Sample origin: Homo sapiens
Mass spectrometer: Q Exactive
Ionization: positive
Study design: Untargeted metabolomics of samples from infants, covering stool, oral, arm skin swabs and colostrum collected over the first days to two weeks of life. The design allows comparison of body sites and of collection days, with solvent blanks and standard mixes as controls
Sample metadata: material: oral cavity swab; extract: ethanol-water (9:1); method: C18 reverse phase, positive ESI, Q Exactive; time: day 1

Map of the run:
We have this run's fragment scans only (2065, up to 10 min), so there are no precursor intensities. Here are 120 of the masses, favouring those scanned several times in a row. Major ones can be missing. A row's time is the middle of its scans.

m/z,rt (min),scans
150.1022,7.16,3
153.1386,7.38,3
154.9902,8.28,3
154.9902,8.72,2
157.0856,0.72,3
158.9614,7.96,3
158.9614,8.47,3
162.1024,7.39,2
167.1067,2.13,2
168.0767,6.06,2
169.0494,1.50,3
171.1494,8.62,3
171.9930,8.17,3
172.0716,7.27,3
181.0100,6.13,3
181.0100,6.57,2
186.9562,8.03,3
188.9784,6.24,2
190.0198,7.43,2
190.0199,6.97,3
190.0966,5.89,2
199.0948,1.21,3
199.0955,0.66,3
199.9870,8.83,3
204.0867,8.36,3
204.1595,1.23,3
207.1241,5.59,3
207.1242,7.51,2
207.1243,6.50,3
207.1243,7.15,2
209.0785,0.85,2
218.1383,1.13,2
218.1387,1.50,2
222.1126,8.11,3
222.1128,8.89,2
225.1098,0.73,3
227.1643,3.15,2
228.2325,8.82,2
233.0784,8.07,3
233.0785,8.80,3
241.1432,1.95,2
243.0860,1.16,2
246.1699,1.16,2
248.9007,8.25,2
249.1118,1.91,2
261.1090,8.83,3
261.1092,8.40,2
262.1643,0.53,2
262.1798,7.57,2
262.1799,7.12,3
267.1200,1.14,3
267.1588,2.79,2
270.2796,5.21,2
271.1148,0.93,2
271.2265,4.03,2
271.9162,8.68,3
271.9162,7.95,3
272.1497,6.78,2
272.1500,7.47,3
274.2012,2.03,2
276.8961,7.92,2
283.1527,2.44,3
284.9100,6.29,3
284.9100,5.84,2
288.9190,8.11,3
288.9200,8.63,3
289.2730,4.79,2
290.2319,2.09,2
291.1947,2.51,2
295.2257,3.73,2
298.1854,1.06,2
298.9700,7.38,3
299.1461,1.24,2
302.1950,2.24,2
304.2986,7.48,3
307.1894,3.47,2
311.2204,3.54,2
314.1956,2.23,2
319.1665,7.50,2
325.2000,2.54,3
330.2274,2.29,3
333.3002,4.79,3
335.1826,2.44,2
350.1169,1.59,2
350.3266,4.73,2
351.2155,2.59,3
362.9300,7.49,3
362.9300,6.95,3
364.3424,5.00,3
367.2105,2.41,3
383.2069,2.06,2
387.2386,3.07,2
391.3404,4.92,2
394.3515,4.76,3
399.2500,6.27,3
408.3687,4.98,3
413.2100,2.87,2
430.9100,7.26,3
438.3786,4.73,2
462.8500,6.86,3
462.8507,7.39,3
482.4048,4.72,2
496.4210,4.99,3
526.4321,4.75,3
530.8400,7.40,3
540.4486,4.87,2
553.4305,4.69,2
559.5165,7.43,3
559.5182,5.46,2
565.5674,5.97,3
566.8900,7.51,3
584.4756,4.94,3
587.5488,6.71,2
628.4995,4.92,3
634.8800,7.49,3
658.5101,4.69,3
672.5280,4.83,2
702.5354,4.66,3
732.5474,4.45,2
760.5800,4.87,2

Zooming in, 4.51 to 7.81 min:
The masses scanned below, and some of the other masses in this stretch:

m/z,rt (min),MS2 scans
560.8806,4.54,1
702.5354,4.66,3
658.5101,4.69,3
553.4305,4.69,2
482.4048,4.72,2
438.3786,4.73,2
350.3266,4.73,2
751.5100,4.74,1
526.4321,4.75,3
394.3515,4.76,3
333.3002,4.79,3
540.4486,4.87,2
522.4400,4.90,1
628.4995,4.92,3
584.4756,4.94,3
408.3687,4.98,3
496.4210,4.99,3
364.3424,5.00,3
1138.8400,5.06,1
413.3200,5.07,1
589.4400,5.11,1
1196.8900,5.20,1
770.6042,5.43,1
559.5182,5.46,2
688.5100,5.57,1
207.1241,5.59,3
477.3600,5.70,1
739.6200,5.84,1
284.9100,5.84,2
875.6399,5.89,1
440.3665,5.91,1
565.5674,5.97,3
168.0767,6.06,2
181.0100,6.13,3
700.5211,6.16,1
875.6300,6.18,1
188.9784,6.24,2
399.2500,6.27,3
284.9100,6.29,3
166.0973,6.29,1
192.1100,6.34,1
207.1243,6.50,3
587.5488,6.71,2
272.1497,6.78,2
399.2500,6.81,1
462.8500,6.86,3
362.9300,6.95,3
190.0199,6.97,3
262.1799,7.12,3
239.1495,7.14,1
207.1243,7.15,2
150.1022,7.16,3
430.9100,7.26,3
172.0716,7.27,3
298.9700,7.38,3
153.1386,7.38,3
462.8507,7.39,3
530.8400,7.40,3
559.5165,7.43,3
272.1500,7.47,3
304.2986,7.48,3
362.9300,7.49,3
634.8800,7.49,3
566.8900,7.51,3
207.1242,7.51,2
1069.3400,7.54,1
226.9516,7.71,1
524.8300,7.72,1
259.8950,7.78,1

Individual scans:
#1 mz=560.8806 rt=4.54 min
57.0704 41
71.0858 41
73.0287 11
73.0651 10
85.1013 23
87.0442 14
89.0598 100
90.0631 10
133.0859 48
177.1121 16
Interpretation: Small ions: 89.0598 C4H9O2+, 87.0442 C4H7O2+, 85.1013 C6H13+, 73.0287 C3H5O2+, 71.0858 C5H11+, 57.0704 C4H9+. Commonly read as 89.0598 (polyethylene glycol unit), though other structures fit.

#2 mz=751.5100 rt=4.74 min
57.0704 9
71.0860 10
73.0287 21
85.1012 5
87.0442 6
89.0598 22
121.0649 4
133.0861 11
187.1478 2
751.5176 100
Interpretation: Small ions: 89.0598 C4H9O2+, 87.0442 C4H7O2+, 85.1012 C6H13+, 73.0287 C3H5O2+, 71.0860 C5H11+, 57.0704 C4H9+. Commonly read as 89.0598 (polyethylene glycol unit), though other structures fit.

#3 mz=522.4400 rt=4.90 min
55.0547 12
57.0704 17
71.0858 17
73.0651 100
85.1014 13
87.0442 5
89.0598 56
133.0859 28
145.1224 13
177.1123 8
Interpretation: Small ions: 89.0598 C4H9O2+, 87.0442 C4H7O2+, 85.1014 C6H13+, 71.0858 C5H11+, 57.0704 C4H9+, 55.0547 C4H7+. Commonly read as 89.0598 (polyethylene glycol unit), though other structures fit. Ranked ion formulas (unconfirmed): C28H60NO7+ 0.10.

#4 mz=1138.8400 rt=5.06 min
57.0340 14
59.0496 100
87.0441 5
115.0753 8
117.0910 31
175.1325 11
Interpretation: Tentatively CC(O)COC(C)COC(C)COC(C)COC(C)COC(C)COC(C)COC(C)COC(C)COC(C)COC(C)COC(C)COC(C)COC(C)COC(C)COC(C)COC(C)COC(C)COC(C)CO (C57H116O20, [M+NH4]+). Confidence 0.56.
Peak formulas, by exact mass:
  175.1325: C9H19O3+
  117.0910: C6H13O2+
  115.0753: C6H11O2+
  87.0441: C4H7O2+
  59.0496: C3H7O+
  57.0340: C3H5O+
Candidates for C57H116O20 [M+NH4]+, with the chance of each:
  CC(O)COC(C)COC(C)COC(C)COC(C)COC(C)COC(C)COC(C)COC(C)COC(C)COC(C)COC(C)COC(C)COC(C)COC(C)COC(C)COC(C)COC(C)COC(C)CO: 56%
  none of these: 44%

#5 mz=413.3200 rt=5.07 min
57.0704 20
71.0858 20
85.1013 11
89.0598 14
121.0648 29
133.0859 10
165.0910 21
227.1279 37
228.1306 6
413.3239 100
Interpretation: Tentative composition C22H46NaO5+. Another ion of the same compound would help confirm this. Confidence 0.55.
Peak formulas, by exact mass:
  413.3239: C22H46NaO5+ (precursor)
  121.0648: C8H9O+
  85.1013: C6H13+
  71.0858: C5H11+
  57.0704: C4H9+

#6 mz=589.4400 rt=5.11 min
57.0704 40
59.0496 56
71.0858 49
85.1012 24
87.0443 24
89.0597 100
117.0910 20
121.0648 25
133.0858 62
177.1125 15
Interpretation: Small ions: 89.0597 C4H9O2+, 87.0443 C4H7O2+, 85.1012 C6H13+, 71.0858 C5H11+, 59.0496 C3H7O+, 57.0704 C4H9+. Commonly read as 89.0597 (polyethylene glycol unit), though other structures fit. Ranked ion formulas (unconfirmed): C31H61N2O8+ 0.11.

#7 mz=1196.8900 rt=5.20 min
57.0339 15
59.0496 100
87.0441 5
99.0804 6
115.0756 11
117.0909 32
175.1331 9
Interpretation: Tentatively CC(O)COC(C)COC(C)COC(C)COC(C)COC(C)COC(C)COC(C)COC(C)COC(C)COC(C)COC(C)COC(C)COC(C)COC(C)COC(C)COC(C)COC(C)COC(C)COC(C)CO (C60H122O21, [M+NH4]+). Confidence 0.53. Class: Organooxygen compounds.
Peak formulas, by exact mass:
  175.1331: C9H19O3+
  117.0909: C6H13O2+
  115.0756: C6H11O2+
  99.0804: C6H11O+
  87.0441: C4H7O2+
  59.0496: C3H7O+
  57.0339: C3H5O+
Candidates for C60H122O21 [M+NH4]+, with the chance of each:
  CC(O)COC(C)COC(C)COC(C)COC(C)COC(C)COC(C)COC(C)COC(C)COC(C)COC(C)COC(C)COC(C)COC(C)COC(C)COC(C)COC(C)COC(C)COC(C)COC(C)CO: 53%
  none of these: 47%

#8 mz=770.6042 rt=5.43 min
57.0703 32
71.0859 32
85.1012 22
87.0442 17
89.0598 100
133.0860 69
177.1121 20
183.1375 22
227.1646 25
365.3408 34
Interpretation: Tentative composition C40H84NO12+. A better scan would help confirm this. Confidence 0.53.
Peak formulas, by exact mass:
  365.3408: C24H45O2+
  227.1646: C13H23O3+
  183.1375: C11H19O2+
  177.1121: C8H17O4+
  133.0860: C6H13O3+
  89.0598: C4H9O2+
  87.0442: C4H7O2+
  85.1012: C6H13+
  71.0859: C5H11+
  57.0703: C4H9+

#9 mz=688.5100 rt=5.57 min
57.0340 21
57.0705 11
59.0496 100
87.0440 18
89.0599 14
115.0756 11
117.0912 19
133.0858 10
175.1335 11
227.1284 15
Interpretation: Small ions: 89.0599 C4H9O2+, 87.0440 C4H7O2+, 59.0496 C3H7O+, 57.0705 C4H9+, 57.0340 C3H5O+.

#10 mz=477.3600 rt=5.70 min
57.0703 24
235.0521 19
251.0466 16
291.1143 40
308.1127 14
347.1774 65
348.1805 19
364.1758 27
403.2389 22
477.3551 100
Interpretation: Small ions: 57.0703 C4H9+.

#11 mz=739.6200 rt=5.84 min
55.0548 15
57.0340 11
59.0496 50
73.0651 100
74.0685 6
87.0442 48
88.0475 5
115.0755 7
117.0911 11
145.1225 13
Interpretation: Small ions: 87.0442 C4H7O2+, 59.0496 C3H7O+, 57.0340 C3H5O+, 55.0548 C4H7+. Ranked ion formulas (unconfirmed): C48H83O5+ 0.23.

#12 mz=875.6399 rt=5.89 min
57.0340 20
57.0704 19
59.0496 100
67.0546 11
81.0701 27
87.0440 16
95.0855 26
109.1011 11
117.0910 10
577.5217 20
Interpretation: Small ions: 109.1011 C8H13+, 95.0855 C7H11+, 87.0440 C4H7O2+, 81.0701 C6H9+, 67.0546 C5H7+, 59.0496 C3H7O+, 57.0704 C4H9+, 57.0340 C3H5O+.

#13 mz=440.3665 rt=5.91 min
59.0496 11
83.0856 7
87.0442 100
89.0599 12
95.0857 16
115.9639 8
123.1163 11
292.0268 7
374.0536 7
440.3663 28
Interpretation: Small ions: 123.1163 C9H15+, 95.0857 C7H11+, 89.0599 C4H9O2+, 87.0442 C4H7O2+, 83.0856 C6H11+, 59.0496 C3H7O+.

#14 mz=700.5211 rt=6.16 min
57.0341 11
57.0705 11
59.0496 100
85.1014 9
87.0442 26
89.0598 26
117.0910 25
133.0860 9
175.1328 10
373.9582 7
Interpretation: Small ions: 89.0598 C4H9O2+, 87.0442 C4H7O2+, 85.1014 C6H13+, 59.0496 C3H7O+, 57.0705 C4H9+, 57.0341 C3H5O+. Commonly read as 89.0598 (polyethylene glycol unit), though other structures fit. Ranked ion formulas (unconfirmed): C35H74NO12+ 0.13.

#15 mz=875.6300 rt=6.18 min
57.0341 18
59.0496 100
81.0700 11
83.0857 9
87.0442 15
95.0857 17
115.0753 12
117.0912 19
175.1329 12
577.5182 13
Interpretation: Small ions: 95.0857 C7H11+, 87.0442 C4H7O2+, 83.0857 C6H11+, 81.0700 C6H9+, 59.0496 C3H7O+, 57.0341 C3H5O+.

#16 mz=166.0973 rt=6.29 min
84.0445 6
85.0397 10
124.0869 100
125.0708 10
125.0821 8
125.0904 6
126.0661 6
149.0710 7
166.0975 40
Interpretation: Ion formula C8H12N3O+; adduct and structure open. A better scan would help confirm this. Confidence 0.93.
Peak formulas, by exact mass:
  166.0975: C8H12N3O+ (precursor)
  149.0710: C8H9N2O+
  126.0661: C5H8N3O+
  125.0708: C6H9N2O+
  124.0869: C6H10N3+
  85.0397: C3H5N2O+
  84.0445: C4H6NO+

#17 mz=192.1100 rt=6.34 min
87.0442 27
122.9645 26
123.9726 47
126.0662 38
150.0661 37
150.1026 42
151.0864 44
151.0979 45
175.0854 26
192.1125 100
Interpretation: Unassigned.

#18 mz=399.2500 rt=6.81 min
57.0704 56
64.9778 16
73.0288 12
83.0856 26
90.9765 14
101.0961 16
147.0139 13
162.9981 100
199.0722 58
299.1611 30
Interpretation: Tentative composition C18H40O7P+. Confidence 0.81.
Peak formulas, by exact mass:
  299.1611: C12H28O6P+
  199.0722: C6H16O5P+
  101.0961: C6H13O+
  83.0856: C6H11+
  73.0288: C3H5O2+
  57.0704: C4H9+

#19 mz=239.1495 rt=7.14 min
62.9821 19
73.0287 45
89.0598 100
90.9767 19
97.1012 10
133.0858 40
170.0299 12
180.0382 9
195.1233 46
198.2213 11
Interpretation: Likely pentaethylene glycol, OCCOCCOCCOCCOCCO (C10H22O6, [M+H]+). Confidence 0.82. Class: Organooxygen compounds.
Peak formulas, by exact mass:
  195.1233: C8H19O5+
  133.0858: C6H13O3+ from *CCOCCOCCO
  97.1012: C7H13+
  89.0598: C4H9O2+ from *CCOCCO
  73.0287: C3H5O2+
Candidates for C10H22O6 [M+H]+, with the chance of each:
  pentaethylene glycol, OCCOCCOCCOCCOCCO: 82%
  none of these: 18%

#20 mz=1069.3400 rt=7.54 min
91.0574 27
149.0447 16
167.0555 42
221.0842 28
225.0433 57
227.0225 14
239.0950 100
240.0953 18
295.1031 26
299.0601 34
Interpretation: Likely siloxane background ion. Confidence 0.95.

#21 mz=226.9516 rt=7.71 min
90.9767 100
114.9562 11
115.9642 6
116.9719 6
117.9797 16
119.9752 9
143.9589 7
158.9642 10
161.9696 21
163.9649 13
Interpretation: Likely salt cluster ion. Confidence 0.80.

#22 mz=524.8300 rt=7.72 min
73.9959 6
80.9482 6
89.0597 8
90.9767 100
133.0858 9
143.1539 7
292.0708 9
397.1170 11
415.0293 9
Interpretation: Likely inorganic or metal-containing ion. A better scan would help confirm this. Confidence 0.60.

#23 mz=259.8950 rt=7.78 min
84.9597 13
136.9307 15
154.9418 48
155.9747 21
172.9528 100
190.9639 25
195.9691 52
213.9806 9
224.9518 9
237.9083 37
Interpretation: Likely inorganic or metal-containing ion. Confidence 0.80.

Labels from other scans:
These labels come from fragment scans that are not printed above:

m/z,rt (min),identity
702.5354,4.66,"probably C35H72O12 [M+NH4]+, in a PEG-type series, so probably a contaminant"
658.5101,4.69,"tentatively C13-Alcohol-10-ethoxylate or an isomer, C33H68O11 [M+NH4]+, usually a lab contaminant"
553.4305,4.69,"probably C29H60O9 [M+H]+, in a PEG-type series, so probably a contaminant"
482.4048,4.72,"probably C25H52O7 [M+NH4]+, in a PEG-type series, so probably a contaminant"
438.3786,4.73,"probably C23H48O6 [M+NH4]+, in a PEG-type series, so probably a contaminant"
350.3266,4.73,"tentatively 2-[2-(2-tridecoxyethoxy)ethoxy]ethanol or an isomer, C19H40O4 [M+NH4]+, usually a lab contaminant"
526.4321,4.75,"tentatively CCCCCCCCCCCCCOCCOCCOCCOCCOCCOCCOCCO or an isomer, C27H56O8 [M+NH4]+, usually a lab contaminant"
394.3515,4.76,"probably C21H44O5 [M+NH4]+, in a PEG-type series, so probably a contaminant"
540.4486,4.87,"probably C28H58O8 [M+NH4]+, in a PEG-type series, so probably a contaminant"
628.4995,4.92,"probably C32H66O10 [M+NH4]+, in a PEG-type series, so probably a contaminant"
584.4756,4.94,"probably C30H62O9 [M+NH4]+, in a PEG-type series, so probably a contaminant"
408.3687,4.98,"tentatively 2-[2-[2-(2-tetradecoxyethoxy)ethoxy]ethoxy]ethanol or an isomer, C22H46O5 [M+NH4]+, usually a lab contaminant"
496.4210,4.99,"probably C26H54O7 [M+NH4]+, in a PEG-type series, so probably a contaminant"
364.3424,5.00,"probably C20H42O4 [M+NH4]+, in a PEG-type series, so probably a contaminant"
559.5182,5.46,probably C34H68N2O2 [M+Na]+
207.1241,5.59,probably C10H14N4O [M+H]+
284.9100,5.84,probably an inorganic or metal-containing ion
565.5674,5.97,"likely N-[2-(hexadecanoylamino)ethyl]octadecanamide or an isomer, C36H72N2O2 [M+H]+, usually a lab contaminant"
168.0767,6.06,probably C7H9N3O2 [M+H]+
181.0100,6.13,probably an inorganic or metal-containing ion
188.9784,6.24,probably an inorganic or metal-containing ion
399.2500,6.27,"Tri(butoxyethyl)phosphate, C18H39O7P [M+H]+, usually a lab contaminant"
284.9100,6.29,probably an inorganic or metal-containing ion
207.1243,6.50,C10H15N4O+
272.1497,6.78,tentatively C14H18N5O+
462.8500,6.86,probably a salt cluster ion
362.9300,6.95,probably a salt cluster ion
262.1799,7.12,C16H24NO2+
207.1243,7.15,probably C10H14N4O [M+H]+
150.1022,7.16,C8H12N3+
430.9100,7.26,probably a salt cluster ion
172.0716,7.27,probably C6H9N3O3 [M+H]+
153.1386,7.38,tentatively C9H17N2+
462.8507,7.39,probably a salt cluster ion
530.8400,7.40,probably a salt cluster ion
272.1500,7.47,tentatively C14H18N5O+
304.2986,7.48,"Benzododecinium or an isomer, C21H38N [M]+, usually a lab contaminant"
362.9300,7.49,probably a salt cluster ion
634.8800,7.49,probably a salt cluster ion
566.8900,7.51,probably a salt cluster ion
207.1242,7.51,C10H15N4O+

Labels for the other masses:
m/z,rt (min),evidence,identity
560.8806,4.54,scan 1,no label
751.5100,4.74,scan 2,no label
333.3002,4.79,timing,"probably [M+H]+ of the molecule that gives 350.3266 (tentatively 2-[2-(2-tridecoxyethoxy)ethoxy]ethanol or an isomer), usually a lab contaminant"
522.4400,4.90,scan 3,no label
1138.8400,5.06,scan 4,"tentatively CC(O)COC(C)COC(C)COC(C)COC(C)COC(C)COC(C)COC(C)COC(C)COC(C)COC(C)COC(C)COC(C)COC(C)COC(C)COC(C)COC(C)COC(C)COC(C)CO, C57H116O20 [M+NH4]+, usually a lab contaminant"
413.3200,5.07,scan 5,tentatively C22H46NaO5+
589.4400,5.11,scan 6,no label
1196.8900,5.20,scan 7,"tentatively CC(O)COC(C)COC(C)COC(C)COC(C)COC(C)COC(C)COC(C)COC(C)COC(C)COC(C)COC(C)COC(C)COC(C)COC(C)COC(C)COC(C)COC(C)COC(C)COC(C)CO, C60H122O21 [M+NH4]+, usually a lab contaminant"
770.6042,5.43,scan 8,tentatively C40H84NO12+
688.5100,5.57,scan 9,no label
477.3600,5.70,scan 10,no label
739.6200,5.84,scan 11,no label
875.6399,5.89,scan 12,no label
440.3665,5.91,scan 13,no label
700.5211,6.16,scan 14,no label
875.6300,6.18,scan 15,no label
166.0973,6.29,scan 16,probably C8H12N3O+
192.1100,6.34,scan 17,no label
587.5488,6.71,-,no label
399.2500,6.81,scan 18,tentatively C18H40O7P+
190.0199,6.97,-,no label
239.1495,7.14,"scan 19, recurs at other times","likely pentaethylene glycol, C10H22O6 [M+H]+, usually a lab contaminant (perhaps background, or a peak's tail)"
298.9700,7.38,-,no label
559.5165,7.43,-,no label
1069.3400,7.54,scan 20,probably a siloxane background ion
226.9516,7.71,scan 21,probably a salt cluster ion
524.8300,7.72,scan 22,probably an inorganic or metal-containing ion
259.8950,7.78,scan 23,probably an inorganic or metal-containing ion

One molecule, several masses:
- At 4.73 min, 2 masses probably come from one molecule, tentatively 2-[2-(2-tridecoxyethoxy)ethoxy]ethanol or an isomer (C19H40O4), usually a lab contaminant: 350.3266 [M+NH4]+ and 333.3002 [M+H]+.